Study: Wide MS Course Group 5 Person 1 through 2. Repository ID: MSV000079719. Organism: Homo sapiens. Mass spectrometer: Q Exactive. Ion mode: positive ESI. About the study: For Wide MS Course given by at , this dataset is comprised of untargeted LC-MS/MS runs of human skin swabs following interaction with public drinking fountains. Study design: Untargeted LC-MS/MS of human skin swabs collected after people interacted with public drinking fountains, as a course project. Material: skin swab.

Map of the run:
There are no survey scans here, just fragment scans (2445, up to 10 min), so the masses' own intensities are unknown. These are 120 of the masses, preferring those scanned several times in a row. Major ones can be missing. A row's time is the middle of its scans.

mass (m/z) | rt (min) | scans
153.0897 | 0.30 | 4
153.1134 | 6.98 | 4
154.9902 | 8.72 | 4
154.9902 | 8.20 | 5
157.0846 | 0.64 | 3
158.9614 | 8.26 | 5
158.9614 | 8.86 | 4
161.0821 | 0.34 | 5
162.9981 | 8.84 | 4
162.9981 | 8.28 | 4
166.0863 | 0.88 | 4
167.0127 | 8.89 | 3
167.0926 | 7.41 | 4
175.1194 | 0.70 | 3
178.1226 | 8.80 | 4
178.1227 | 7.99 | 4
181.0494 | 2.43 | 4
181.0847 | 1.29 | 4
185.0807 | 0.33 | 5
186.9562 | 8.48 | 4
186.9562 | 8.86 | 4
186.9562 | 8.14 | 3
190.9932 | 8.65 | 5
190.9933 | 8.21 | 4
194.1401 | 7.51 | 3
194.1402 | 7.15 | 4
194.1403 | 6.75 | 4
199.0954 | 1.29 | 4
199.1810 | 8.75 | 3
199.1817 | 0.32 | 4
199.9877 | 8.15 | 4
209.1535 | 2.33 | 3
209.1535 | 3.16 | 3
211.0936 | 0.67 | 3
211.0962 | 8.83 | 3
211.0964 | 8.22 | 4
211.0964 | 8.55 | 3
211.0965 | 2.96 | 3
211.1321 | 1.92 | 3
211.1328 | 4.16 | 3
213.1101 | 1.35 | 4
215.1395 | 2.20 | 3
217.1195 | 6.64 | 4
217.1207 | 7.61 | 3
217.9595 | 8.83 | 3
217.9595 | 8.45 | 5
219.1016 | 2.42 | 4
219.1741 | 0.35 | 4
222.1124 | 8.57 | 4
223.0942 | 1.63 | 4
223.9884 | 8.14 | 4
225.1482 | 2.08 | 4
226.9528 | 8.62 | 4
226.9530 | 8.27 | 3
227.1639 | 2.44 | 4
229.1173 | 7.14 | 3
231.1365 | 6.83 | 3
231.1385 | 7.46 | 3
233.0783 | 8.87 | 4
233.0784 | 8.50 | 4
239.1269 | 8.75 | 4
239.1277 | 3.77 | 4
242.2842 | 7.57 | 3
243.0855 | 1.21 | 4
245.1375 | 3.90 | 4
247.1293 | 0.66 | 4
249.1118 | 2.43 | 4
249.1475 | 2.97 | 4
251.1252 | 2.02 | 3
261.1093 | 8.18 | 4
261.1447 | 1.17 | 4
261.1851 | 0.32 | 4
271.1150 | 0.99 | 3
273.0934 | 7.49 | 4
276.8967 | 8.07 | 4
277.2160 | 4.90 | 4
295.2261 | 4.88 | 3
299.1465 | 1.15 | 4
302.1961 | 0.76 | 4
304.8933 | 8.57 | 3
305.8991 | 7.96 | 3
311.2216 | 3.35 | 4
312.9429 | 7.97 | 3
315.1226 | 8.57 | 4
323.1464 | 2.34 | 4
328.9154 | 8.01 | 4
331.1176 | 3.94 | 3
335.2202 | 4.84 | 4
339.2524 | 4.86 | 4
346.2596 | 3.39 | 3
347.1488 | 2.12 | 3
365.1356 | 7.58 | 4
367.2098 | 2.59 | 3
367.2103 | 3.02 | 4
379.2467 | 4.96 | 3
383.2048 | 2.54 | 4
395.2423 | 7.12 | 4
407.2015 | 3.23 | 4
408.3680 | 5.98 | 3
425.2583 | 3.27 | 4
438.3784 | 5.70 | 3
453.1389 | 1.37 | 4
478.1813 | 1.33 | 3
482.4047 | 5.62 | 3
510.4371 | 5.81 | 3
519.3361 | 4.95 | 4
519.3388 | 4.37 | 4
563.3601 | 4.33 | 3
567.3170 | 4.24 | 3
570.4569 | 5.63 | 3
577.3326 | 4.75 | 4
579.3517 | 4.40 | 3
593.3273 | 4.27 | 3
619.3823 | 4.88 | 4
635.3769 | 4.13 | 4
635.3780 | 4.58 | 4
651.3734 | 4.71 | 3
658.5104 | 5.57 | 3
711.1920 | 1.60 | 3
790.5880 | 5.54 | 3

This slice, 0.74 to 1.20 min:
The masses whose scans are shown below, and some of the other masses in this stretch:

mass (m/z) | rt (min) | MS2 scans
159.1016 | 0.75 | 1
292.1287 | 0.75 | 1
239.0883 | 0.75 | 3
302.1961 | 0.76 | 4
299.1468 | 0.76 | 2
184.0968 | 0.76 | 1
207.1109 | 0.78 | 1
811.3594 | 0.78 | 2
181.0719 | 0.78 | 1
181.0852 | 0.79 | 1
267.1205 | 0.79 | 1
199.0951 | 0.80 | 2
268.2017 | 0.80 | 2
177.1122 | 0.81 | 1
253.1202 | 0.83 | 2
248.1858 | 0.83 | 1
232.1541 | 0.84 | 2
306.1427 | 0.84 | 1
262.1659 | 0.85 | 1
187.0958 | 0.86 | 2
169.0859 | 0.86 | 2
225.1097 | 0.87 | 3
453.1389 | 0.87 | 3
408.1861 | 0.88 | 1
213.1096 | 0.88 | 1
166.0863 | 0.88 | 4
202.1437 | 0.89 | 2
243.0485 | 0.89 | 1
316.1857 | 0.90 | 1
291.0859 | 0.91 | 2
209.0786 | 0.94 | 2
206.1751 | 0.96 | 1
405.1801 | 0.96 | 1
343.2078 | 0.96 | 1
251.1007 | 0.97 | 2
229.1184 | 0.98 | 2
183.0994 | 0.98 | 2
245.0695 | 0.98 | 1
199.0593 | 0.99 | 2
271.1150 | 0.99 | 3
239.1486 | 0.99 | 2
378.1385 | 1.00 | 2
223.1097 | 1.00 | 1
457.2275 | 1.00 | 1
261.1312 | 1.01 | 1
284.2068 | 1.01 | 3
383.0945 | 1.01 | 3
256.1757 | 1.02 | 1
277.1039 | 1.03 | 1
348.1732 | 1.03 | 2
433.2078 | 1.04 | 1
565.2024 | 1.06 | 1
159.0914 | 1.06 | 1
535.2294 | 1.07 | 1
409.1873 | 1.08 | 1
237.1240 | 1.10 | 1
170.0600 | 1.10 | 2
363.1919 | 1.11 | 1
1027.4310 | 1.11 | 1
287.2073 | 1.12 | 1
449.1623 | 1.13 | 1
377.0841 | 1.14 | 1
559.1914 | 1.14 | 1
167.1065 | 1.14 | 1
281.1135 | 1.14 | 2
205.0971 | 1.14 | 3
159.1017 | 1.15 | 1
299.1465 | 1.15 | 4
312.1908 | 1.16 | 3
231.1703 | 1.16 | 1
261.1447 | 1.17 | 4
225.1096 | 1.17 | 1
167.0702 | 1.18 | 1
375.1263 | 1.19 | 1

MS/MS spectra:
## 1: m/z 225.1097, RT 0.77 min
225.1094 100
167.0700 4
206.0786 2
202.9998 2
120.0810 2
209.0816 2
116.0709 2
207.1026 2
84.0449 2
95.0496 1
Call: Small ions: 120.0810 C8H10N+, 116.0709 C5H10NO2+. Often a marker: 120.0810 (phenylalanine immonium); isomers are possible. Formula: undetermined. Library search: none.

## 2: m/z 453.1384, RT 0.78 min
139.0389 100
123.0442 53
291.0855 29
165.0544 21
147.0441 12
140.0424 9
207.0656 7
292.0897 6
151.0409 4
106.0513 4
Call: Tentatively Catechin 7-O-glucopyranoside, OCC1OC(Oc2cc(O)c3c(c2)OC(c2ccc(O)c(O)c2)C(O)C3)C(O)C(O)C1O or a related isomer (C21H24O11, [M+H]+). Estimated probability 0.50.
Peak assignments:
  291.0855 = C15H15O6+ (loss of C6H10O5)
  207.0656 = C11H11O4+
  165.0544 = C9H9O3+
  147.0441 = C9H7O2+
  139.0389 = C7H7O3+
  123.0442 = C7H7O2+

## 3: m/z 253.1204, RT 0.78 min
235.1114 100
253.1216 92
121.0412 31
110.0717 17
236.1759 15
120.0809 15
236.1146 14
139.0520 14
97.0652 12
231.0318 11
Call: Neutral losses: H2O to 235.1114. Small ions: 120.0809 C8H10N+, 97.0652 C6H9O+. Formula: undetermined. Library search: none.

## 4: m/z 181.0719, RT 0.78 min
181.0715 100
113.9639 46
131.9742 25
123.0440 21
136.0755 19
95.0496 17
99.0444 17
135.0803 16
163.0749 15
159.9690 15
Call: Ion formula probably C7H9N4O2+.

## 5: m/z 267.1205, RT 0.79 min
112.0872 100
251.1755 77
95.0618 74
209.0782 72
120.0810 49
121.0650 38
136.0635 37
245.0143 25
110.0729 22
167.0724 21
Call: Small ions: 120.0810 C8H10N+. Often a marker: 120.0810 (phenylalanine immonium); isomers are possible. Formula: undetermined. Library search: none.

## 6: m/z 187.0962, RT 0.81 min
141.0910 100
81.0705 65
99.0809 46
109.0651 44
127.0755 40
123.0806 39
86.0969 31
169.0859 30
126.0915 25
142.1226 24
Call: Neutral losses: H2O to 169.0859, CH2O2 to 141.0910, C2H4O2 to 127.0755. Small ions: 127.0755 C7H11O2+, 126.0915 C7H12NO+, 109.0651 C7H9O+, 99.0809 C6H11O+, 81.0705 C6H9+. Formula: undetermined. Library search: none.

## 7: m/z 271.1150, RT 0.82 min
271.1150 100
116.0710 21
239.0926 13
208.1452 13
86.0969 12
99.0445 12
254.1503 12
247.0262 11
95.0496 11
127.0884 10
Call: Small ions: 116.0710 C5H10NO2+, 99.0445 C5H7O2+, 95.0496 C6H7O+. Formula: undetermined. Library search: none.

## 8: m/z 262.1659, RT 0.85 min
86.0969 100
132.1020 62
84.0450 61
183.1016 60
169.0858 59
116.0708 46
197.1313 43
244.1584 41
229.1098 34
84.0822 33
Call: Small ions: 132.1020 C6H14NO2+, 116.0708 C5H10NO2+, 86.0969 C5H12N+, 84.0450 C4H6NO+. Often a marker: 86.0969 (leucine or isoleucine immonium), 84.0450 (glutamate or glutamine fragment); isomers are possible. Candidate ion formulas, none certain: C12H24NO5+, score 0.37. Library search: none.

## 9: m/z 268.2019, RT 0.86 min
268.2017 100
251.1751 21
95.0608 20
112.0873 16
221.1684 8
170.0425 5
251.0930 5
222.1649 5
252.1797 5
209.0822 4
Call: Tentatively CCCCCC(CC)NC(Cc1cnc[nH]1)C(=O)O or a related isomer (C14H25N3O2, [M+H]+). Estimated probability 0.51.
Structure candidates for C14H25N3O2 [M+H]+, most likely first:
  CCCCCC(CC)NC(Cc1cnc[nH]1)C(=O)O, p=33%
  octan-2-yl 2-amino-3-(1H-imidazol-5-yl)propanoate, CCCCCCC(C)OC(=O)C(N)Cc1cnc[nH]1, p=4%
  not listed, p=63%
Peak assignments:
  268.2017 = C14H26N3O2+ (precursor)
  251.1751 = C14H23N2O2+ (loss of NH3)
  112.0873 = C5H10N3+ (loss of C9H16O2)
  95.0608 = C5H7N2+ (loss of C9H19NO2)

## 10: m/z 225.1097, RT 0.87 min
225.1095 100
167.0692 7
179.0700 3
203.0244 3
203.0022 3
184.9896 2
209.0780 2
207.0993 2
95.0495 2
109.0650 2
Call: Neutral losses: H2O to 207.0993. Formula: undetermined. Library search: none.

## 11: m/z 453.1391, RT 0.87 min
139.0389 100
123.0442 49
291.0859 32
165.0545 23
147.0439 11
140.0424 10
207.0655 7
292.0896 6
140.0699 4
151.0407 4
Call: Tentatively Catechin 7-O-glucopyranoside, OCC1OC(Oc2cc(O)c3c(c2)OC(c2ccc(O)c(O)c2)C(O)C3)C(O)C(O)C1O or a related isomer (C21H24O11, [M+H]+). Estimated probability 0.50. Class: Flavonoids.
Peak assignments:
  291.0859 = C15H15O6+ (loss of C6H10O5)
  207.0655 = C11H11O4+
  165.0545 = C9H9O3+
  147.0439 = C9H7O2+
  139.0389 = C7H7O3+
  123.0442 = C7H7O2+

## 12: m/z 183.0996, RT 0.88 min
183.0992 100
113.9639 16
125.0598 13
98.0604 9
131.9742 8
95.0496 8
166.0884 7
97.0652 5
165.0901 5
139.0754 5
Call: The ion is C6H11N6O+. May be an in-source fragment.

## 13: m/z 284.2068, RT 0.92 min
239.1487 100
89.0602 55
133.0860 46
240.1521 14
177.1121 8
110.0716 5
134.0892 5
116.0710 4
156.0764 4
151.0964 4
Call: Tentatively 3,6,9,12,15-Pentaoxaheptadecan-1-ol, CCOCCOCCOCCOCCOCCO (C12H26O6, [M+NH4]+). Estimated probability 0.53.
Structure candidates for C12H26O6 [M+NH4]+, most likely first:
  3,6,9,12,15-Pentaoxaheptadecan-1-ol, CCOCCOCCOCCOCCOCCO, p=53%
  not listed, p=47%
Peak assignments:
  239.1487 = C10H23O6+ (loss of C2H7N)
  133.0860 = C6H13O3+
  89.0602 = C4H9O2+

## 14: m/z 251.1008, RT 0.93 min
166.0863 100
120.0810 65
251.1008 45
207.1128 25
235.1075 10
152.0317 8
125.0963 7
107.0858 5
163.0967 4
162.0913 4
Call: Tentatively Pyroglutamylvaline, CC(C)C(NC(=O)C1CCC(=O)N1)C(=O)O or a related isomer (C10H16N2O4, [M+Na]+). Estimated probability 0.55. Class: Carboxylic acids and derivatives. This ion alone may not settle the call.
Peak assignments:
  251.1008 = C10H16N2NaO4+ (precursor)
  166.0863 = C9H12NO2+ (loss of CH4NNaO2)
  163.0967 = C7H15O4+ (loss of C3HN2Na)
  152.0317 = C5H7NNaO3+ (loss of C5H9NO)
  120.0810 = C8H10N+ (loss of C2H6NNaO4)
  107.0858 = C8H11+ (loss of C2H5N2NaO4)

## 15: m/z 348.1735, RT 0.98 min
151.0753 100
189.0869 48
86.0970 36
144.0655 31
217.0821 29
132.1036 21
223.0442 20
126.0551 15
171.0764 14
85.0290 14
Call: Small ions: 144.0655 C6H10NO3+, 126.0551 C6H8NO2+, 86.0970 C5H12N+, 85.0290 C4H5O2+. Often a marker: 86.0970 (leucine or isoleucine immonium); isomers are possible. Formula: undetermined. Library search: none.

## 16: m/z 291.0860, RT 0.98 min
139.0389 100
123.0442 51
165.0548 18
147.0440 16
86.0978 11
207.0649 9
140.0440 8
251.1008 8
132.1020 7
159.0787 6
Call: Small ions: 132.1020 C6H14NO2+, 123.0442 C7H7O2+. Formula: undetermined. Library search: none.

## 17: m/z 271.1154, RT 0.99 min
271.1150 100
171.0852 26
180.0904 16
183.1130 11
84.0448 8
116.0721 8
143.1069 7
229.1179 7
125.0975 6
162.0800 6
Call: Small ions: 143.1069 C8H15O2+, 84.0448 C4H6NO+. Often a marker: 84.0448 (glutamate or glutamine fragment); isomers are possible. Formula: undetermined. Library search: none.

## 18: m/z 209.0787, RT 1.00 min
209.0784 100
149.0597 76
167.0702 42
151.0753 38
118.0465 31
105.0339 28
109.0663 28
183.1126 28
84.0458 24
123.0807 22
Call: Formula: undetermined. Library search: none.

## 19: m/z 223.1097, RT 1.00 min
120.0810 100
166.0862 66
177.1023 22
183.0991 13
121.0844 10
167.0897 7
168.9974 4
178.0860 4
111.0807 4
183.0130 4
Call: Tentatively Glycyl-phenylalanine, NCC(=O)NC(Cc1ccccc1)C(=O)O or a related isomer (C11H14N2O3, [M+H]+). Estimated probability 0.52.
Structure candidates for C11H14N2O3 [M+H]+, most likely first:
  Glycyl-phenylalanine, NCC(=O)NC(Cc1ccccc1)C(=O)O, p=11%
  not listed, p=89%
Peak assignments:
  178.0860 = C10H12NO2+ (loss of CH3NO)
  177.1023 = C10H13N2O+ (loss of CH2O2)
  166.0862 = C9H12NO2+ (loss of C2H3NO)
  120.0810 = C8H10N+ (loss of C3H5NO3)
  111.0807 = C7H11O+ (loss of C4H4N2O2)

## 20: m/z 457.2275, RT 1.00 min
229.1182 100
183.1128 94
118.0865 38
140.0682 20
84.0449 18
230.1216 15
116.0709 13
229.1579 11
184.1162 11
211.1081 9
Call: Ion formula probably C20H33N4O8+. Estimated probability 0.79.
Peak assignments:
  229.1579 = C16H21O+
  229.1182 = C10H17N2O4+
  211.1081 = C10H15N2O3+
  183.1128 = C9H15N2O2+
  118.0865 = C5H12NO2+
  116.0709 = C5H10NO2+
  84.0449 = C4H6NO+

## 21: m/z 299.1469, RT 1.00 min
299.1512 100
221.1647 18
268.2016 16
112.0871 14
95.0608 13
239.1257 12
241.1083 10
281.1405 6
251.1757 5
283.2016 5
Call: Neutral losses: C2H4O2 to 239.1257. Small ions: 112.0871 C5H10N3+, 95.0608 C5H7N2+. Formula: undetermined. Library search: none.

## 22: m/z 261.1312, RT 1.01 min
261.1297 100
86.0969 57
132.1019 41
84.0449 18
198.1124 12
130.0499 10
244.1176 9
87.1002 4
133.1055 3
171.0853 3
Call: Small ions: 132.1019 C6H14NO2+, 86.0969 C5H12N+, 84.0449 C4H6NO+. Often a marker: 86.0969 (leucine or isoleucine immonium), 84.0449 (glutamate or glutamine fragment); isomers are possible. Formula: undetermined. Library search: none.

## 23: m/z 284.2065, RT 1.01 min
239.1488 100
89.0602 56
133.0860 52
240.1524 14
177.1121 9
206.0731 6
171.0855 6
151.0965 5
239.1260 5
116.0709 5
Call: Likely formula C12H26O6 ([M+NH4]+, ion C12H30NO6+). Estimated probability 0.87. Class: Organooxygen compounds. This scan alone may not settle the call.
Structure candidates for C12H26O6 [M+NH4]+, most likely first:
  3,6,9,12,15-Pentaoxaheptadecan-1-ol, CCOCCOCCOCCOCCOCCO, p=44%
  not listed, p=56%
Peak assignments:
  239.1488 = C10H23O6+ (loss of C2H7N)
  151.0965 = C6H15O4+ (loss of C6H15NO2)
  133.0860 = C6H13O3+
  89.0602 = C4H9O2+

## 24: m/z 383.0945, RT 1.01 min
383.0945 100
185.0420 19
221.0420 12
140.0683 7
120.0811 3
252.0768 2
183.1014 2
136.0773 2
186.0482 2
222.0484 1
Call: Neutral losses: C6H10O5 to 221.0420. Small ions: 120.0811 C8H10N+. Often a marker: 120.0811 (phenylalanine immonium); isomers are possible. Formula: undetermined. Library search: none.

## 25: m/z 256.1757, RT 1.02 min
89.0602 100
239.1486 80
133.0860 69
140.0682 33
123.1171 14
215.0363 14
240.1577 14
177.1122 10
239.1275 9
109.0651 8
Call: Likely pentaethylene glycol, OCCOCCOCCOCCOCCO (C10H22O6, [M+NH4]+). Estimated probability 0.79.
Structure candidates for C10H22O6 [M+NH4]+, most likely first:
  pentaethylene glycol, OCCOCCOCCOCCOCCO, p=79%
  not listed, p=21%
Peak assignments:
  239.1486 = C10H23O6+ (loss of NH3)
  177.1122 = C8H17O4+ (*CCOCCOCCOCCO)
  133.0860 = C6H13O3+ (*CCOCCOCCO)
  123.1171 = C9H15+
  109.0651 = C7H9O+
  89.0602 = C4H9O2+ (*CCOCCO)

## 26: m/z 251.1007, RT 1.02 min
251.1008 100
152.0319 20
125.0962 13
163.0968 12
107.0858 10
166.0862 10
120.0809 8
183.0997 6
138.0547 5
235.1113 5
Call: Small ions: 120.0809 C8H10N+. Often a marker: 120.0809 (phenylalanine immonium); isomers are possible. Formula: undetermined. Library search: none.

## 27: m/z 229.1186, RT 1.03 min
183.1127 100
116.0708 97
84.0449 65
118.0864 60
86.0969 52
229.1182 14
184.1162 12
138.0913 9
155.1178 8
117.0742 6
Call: Appears at about the same time as scan 14, and together they fit one molecule, C10H16N2O4, as [M+Na]+ there and [M+H]+ here. Formula C10H16N2O4, ion [M+H]+. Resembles Pyroglutamylvaline (CC(C)C(NC(=O)C1CCC(=O)N1)C(=O)O) but not peak for peak; possibly an isomer.
Peak assignments:
  229.1182 = C10H17N2O4+ (precursor)
  183.1127 = C9H15N2O2+ (loss of CH2O2)
  155.1178 = C8H15N2O+ (loss of C2H2O3)
  138.0913 = C8H12NO+ (loss of C2H5NO3)
  118.0864 = C5H12NO2+ (loss of C5H5NO2)
  116.0708 = C5H10NO2+ (loss of C5H7NO2)
  86.0969 = C5H12N+ (loss of C5H5NO4)
  84.0449 = C4H6NO+ (loss of C6H11NO3)

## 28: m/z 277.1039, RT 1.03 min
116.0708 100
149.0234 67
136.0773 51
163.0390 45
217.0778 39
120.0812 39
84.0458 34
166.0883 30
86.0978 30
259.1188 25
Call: Elutes with scan 25, and together they fit one molecule, C10H22O6, as [M+NH4]+ there and [M+K]+ here. Without that clue: Small ions: 116.0708 C5H10NO2+. Formula: undetermined. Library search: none.

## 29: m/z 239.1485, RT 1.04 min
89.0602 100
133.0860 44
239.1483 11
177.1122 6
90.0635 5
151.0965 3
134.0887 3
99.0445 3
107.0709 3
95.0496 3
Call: Elutes with scan 25, and the two masses fit one molecule, C10H22O6, as [M+NH4]+ there and [M+H]+ here. Likely pentaethylene glycol, OCCOCCOCCOCCOCCO (C10H22O6, [M+H]+). Estimated probability 0.78.
Structure candidates for C10H22O6 [M+H]+, most likely first:
  pentaethylene glycol, OCCOCCOCCOCCOCCO, p=78%
  not listed, p=22%
Peak assignments:
  239.1483 = C10H23O6+ (precursor)
  177.1122 = C8H17O4+ (*CCOCCOCCOCCO)
  133.0860 = C6H13O3+ (*CCOCCOCCO)
  89.0602 = C4H9O2+ (*CCOCCO)

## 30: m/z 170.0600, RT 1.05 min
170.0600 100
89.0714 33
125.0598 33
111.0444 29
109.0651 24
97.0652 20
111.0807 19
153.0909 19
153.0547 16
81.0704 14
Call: The ion is C11H8NO+. This ion alone may not settle the call. Some main peaks are unassigned, so the spectrum may be mixed.

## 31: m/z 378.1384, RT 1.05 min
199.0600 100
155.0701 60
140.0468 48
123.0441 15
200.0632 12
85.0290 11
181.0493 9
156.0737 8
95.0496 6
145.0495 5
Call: Glucosyringic acid, COc1cc(C(=O)O)cc(OC)c1OC1OC(CO)C(O)C(O)C1O or a close isomer (C15H20O10, [M+NH4]+). Estimated probability 0.94. Class: Tannins.
Structure candidates for C15H20O10 [M+NH4]+, most likely first:
  Glucosyringic acid, COc1cc(C(=O)O)cc(OC)c1OC1OC(CO)C(O)C(O)C1O, p=40%
  Benzoic acid + 1O, 2MeO, O-Hex, COc1cc(C(=O)OC2OC(CO)C(O)C(O)C2O)cc(OC)c1O, p=12%
  not listed, p=48%
Peak assignments:
  199.0600 = C9H11O5+ (loss of C6H13NO5)
  181.0493 = C9H9O4+ (loss of C6H15NO6)
  155.0701 = C8H11O3+
  145.0495 = C6H9O4+
  140.0468 = C7H8O3+•
  123.0441 = C7H7O2+
  95.0496 = C6H7O+
  85.0290 = C4H5O2+

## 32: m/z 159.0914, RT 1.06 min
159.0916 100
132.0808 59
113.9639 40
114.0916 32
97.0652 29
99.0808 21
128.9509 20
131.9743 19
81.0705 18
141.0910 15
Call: The ion is C10H11N2+. This scan alone may not settle the call.

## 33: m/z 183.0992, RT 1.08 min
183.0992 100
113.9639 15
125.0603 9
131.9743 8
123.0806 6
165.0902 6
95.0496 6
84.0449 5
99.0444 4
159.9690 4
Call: Small ions: 125.0603 C7H9O2+. Formula: undetermined. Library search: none.

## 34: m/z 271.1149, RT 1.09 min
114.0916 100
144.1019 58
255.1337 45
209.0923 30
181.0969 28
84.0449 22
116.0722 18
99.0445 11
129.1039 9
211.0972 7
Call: Small ions: 114.0916 C6H12NO+, 99.0445 C5H7O2+. Formula: undetermined. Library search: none.

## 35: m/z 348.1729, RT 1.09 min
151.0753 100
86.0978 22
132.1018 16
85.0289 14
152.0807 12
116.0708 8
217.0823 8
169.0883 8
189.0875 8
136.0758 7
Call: Small ions: 136.0758 C8H10NO+, 116.0708 C5H10NO2+, 85.0289 C4H5O2+. Formula: undetermined. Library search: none.

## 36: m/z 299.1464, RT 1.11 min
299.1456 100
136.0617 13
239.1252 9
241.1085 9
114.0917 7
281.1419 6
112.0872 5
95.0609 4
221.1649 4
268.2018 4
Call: Ion formula probably C11H19N6O4+. This scan alone may not settle the call. Estimated probability 0.75.
Peak assignments:
  299.1456 = C11H19N6O4+ (precursor)
  239.1252 = C9H15N6O2+ (loss of C2H4O2)
  136.0617 = C5H6N5+ (loss of C6H13NO4)
  114.0917 = C6H12NO+ (loss of C5H7N5O3)
  112.0872 = C5H10N3+ (loss of C6H9N3O4)
  95.0609 = C5H7N2+

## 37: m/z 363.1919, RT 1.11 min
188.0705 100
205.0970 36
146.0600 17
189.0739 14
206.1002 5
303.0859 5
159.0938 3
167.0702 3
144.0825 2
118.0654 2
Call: Ion formula probably C19H27N2O5+. Estimated probability 0.73.
Peak assignments:
  205.0970 = C11H13N2O2+ (loss of C8H14O3)
  188.0705 = C11H10NO2+ (loss of C8H17NO3)
  146.0600 = C9H8NO+

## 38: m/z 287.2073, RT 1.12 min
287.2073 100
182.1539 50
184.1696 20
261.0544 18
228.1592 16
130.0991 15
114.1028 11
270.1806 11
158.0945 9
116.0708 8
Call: Neutral losses: NH3 to 270.1806. Small ions: 116.0708 C5H10NO2+. Formula: undetermined. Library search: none.

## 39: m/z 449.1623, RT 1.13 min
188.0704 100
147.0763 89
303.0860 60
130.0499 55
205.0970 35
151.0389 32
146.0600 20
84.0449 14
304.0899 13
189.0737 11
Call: Small ions: 147.0763 C5H11N2O3+, 130.0499 C5H8NO3+, 84.0449 C4H6NO+. Candidate ion formulas, none certain: C15H25N6O10+, score 0.13. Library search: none.

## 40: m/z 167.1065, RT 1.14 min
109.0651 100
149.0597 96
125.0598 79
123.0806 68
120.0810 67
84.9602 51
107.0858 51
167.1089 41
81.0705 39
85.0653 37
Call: Neutral losses: C3H6 to 125.0598, C2H4O2 to 107.0858. Small ions: 125.0598 C7H9O2+, 120.0810 C8H10N+, 109.0651 C7H9O+, 107.0858 C8H11+, 85.0653 C5H9O+, 81.0705 C6H9+. Often a marker: 120.0810 (phenylalanine immonium); isomers are possible. Formula: undetermined. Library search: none.

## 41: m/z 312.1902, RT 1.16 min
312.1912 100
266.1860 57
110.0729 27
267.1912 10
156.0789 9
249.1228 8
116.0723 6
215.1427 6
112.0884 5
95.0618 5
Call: Likely formula C15H25N3O4 ([M+H]+, ion C15H26N3O4+). Estimated probability 0.87. Class: Carboxylic acids and derivatives. This scan alone may not settle the call.
Structure candidates for C15H25N3O4 [M+H]+, most likely first:
  CCCCCC1OC(O)CC1n1cnc(CC(N)C(=O)O)c1, p=7%
  O=C(CCCCCCCCO)NC(Cc1cnc[nH]1)C(=O)O (in silico), p=5%
  not listed, p=88%
Peak assignments:
  312.1912 = C15H26N3O4+ (precursor)
  266.1860 = C14H24N3O2+ (loss of CH2O2)
  249.1228 = C13H17N2O3+

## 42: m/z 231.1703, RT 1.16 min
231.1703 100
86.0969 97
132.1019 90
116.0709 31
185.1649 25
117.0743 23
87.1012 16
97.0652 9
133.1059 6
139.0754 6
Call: Likely formula C11H22N2O3 ([M+H]+, ion C11H23N2O3+). Estimated probability 0.91.
Structure candidates for C11H22N2O3 [M+H]+, most likely first:
  Valylleucine, CC(C)CC(NC(=O)C(N)C(C)C)C(=O)O, p=25%
  ValylIsoleucine, CCC(C)C(NC(=O)C(N)C(C)C)C(=O)O, p=11%
  Leucylvaline, CC(C)CC(N)C(=O)NC(C(=O)O)C(C)C, p=4%
  not listed, p=60%
Peak assignments:
  231.1703 = C11H23N2O3+ (precursor)
  185.1649 = C10H21N2O+ (loss of CH2O2)
  139.0754 = C8H11O2+
  132.1019 = C6H14NO2+ (loss of C5H9NO)
  116.0709 = C5H10NO2+ (loss of C6H13NO)
  97.0652 = C6H9O+ (loss of C5H14N2O2)
  86.0969 = C5H12N+ (loss of C6H11NO3)

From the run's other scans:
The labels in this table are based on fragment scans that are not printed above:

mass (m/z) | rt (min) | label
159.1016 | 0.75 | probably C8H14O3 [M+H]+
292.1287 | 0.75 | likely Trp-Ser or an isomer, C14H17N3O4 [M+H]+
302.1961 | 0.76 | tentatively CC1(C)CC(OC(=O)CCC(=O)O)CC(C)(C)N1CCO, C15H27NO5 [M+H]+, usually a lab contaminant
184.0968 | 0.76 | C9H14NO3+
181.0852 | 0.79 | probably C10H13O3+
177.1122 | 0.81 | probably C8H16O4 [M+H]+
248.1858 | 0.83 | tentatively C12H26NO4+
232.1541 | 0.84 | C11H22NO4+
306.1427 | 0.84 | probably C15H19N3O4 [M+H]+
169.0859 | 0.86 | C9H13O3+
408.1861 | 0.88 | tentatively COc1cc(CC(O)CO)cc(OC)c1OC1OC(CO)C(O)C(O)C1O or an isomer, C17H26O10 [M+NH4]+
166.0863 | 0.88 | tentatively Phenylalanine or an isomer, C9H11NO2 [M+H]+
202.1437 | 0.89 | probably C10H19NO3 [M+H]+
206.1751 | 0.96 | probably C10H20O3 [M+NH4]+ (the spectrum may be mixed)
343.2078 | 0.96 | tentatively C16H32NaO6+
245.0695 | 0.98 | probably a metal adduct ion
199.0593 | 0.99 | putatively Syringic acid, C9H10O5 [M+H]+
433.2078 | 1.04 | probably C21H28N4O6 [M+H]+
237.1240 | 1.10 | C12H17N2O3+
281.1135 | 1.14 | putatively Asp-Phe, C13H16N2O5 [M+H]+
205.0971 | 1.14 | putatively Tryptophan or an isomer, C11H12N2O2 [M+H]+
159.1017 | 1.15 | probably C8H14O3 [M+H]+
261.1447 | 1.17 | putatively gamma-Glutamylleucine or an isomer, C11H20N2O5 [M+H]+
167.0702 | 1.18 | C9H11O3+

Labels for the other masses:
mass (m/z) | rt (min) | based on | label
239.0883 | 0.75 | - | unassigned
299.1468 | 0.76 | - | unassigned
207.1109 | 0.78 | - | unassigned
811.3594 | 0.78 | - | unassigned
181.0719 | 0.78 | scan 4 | tentatively C7H9N4O2+
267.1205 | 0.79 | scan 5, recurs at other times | unassigned (perhaps background, or a peak's tail)
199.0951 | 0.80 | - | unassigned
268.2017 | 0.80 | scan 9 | tentatively CCCCCC(CC)NC(Cc1cnc[nH]1)C(=O)O or an isomer, C14H25N3O2 [M+H]+
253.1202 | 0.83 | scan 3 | unassigned
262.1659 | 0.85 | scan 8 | unassigned
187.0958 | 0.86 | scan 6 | unassigned
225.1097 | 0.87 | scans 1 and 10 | unassigned
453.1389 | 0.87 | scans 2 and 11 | tentatively Catechin 7-O-glucopyranoside or an isomer, C21H24O11 [M+H]+
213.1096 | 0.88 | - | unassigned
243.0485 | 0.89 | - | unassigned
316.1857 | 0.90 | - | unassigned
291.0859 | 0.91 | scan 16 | unassigned
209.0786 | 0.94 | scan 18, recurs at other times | unassigned (perhaps background, or a peak's tail)
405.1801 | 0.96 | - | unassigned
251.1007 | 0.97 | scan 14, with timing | probably [M+Na]+ of the molecule that gives 229.1184 (tentatively Pyroglutamylvaline or an isomer)
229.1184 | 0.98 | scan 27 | tentatively Pyroglutamylvaline or an isomer, C10H16N2O4 [M+H]+
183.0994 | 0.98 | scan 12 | probably C6H11N6O+
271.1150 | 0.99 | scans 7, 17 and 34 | unassigned
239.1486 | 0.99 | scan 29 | likely pentaethylene glycol, C10H22O6 [M+H]+, usually a lab contaminant
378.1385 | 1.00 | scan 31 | Glucosyringic acid or an isomer, C15H20O10 [M+NH4]+
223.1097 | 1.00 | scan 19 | tentatively Glycyl-phenylalanine or an isomer, C11H14N2O3 [M+H]+
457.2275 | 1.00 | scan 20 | tentatively C20H33N4O8+
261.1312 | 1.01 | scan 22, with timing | probably [M+Na]+ of the molecule that gives 239.1486 (likely pentaethylene glycol), usually a lab contaminant
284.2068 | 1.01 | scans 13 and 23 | tentatively 3,6,9,12,15-Pentaoxaheptadecan-1-ol, C12H26O6 [M+NH4]+, usually a lab contaminant
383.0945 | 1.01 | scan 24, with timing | probably [M+Na]+ of the molecule that gives 378.1385 (Glucosyringic acid or an isomer)
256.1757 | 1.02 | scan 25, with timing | probably [M+NH4]+ of the molecule that gives 239.1486 (likely pentaethylene glycol), usually a lab contaminant
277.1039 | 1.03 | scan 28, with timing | probably [M+K]+ of the molecule that gives 239.1486 (likely pentaethylene glycol), usually a lab contaminant
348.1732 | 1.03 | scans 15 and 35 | unassigned
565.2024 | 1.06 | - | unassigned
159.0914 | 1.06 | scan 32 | probably C10H11N2+
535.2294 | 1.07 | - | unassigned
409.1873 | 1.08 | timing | probably [2M+H]+ of the molecule that gives 205.0971 (putatively Tryptophan or an isomer)
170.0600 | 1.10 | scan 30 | probably C11H8NO+ (the spectrum may be mixed)
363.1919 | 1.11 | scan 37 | tentatively C19H27N2O5+
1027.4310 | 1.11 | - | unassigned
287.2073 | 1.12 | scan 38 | unassigned
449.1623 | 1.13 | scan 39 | unassigned
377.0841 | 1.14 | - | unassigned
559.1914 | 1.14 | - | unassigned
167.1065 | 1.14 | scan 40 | unassigned
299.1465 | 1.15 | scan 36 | tentatively C11H19N6O4+
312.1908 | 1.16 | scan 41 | probably C15H25N3O4 [M+H]+
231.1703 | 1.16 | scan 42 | probably C11H22N2O3 [M+H]+
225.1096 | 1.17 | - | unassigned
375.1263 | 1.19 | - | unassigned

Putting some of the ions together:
- At 0.98 min, 2 masses probably come from one molecule, tentatively Pyroglutamylvaline or an isomer (C10H16N2O4): 229.1184 [M+H]+ and 251.1007 [M+Na]+.
- At 0.99 min, 4 masses probably come from one molecule, likely pentaethylene glycol (C10H22O6), usually a lab contaminant: 239.1486 [M+H]+, 261.1312 [M+Na]+, 256.1757 [M+NH4]+ and 277.1039 [M+K]+.
- At 1.00 min, 2 masses probably come from one molecule, Glucosyringic acid or an isomer (C15H20O10): 378.1385 [M+NH4]+ and 383.0945 [M+Na]+.
- At 1.14 min, 2 masses probably come from one molecule, putatively Tryptophan or an isomer (C11H12N2O2): 205.0971 [M+H]+ and 409.1873 [2M+H]+.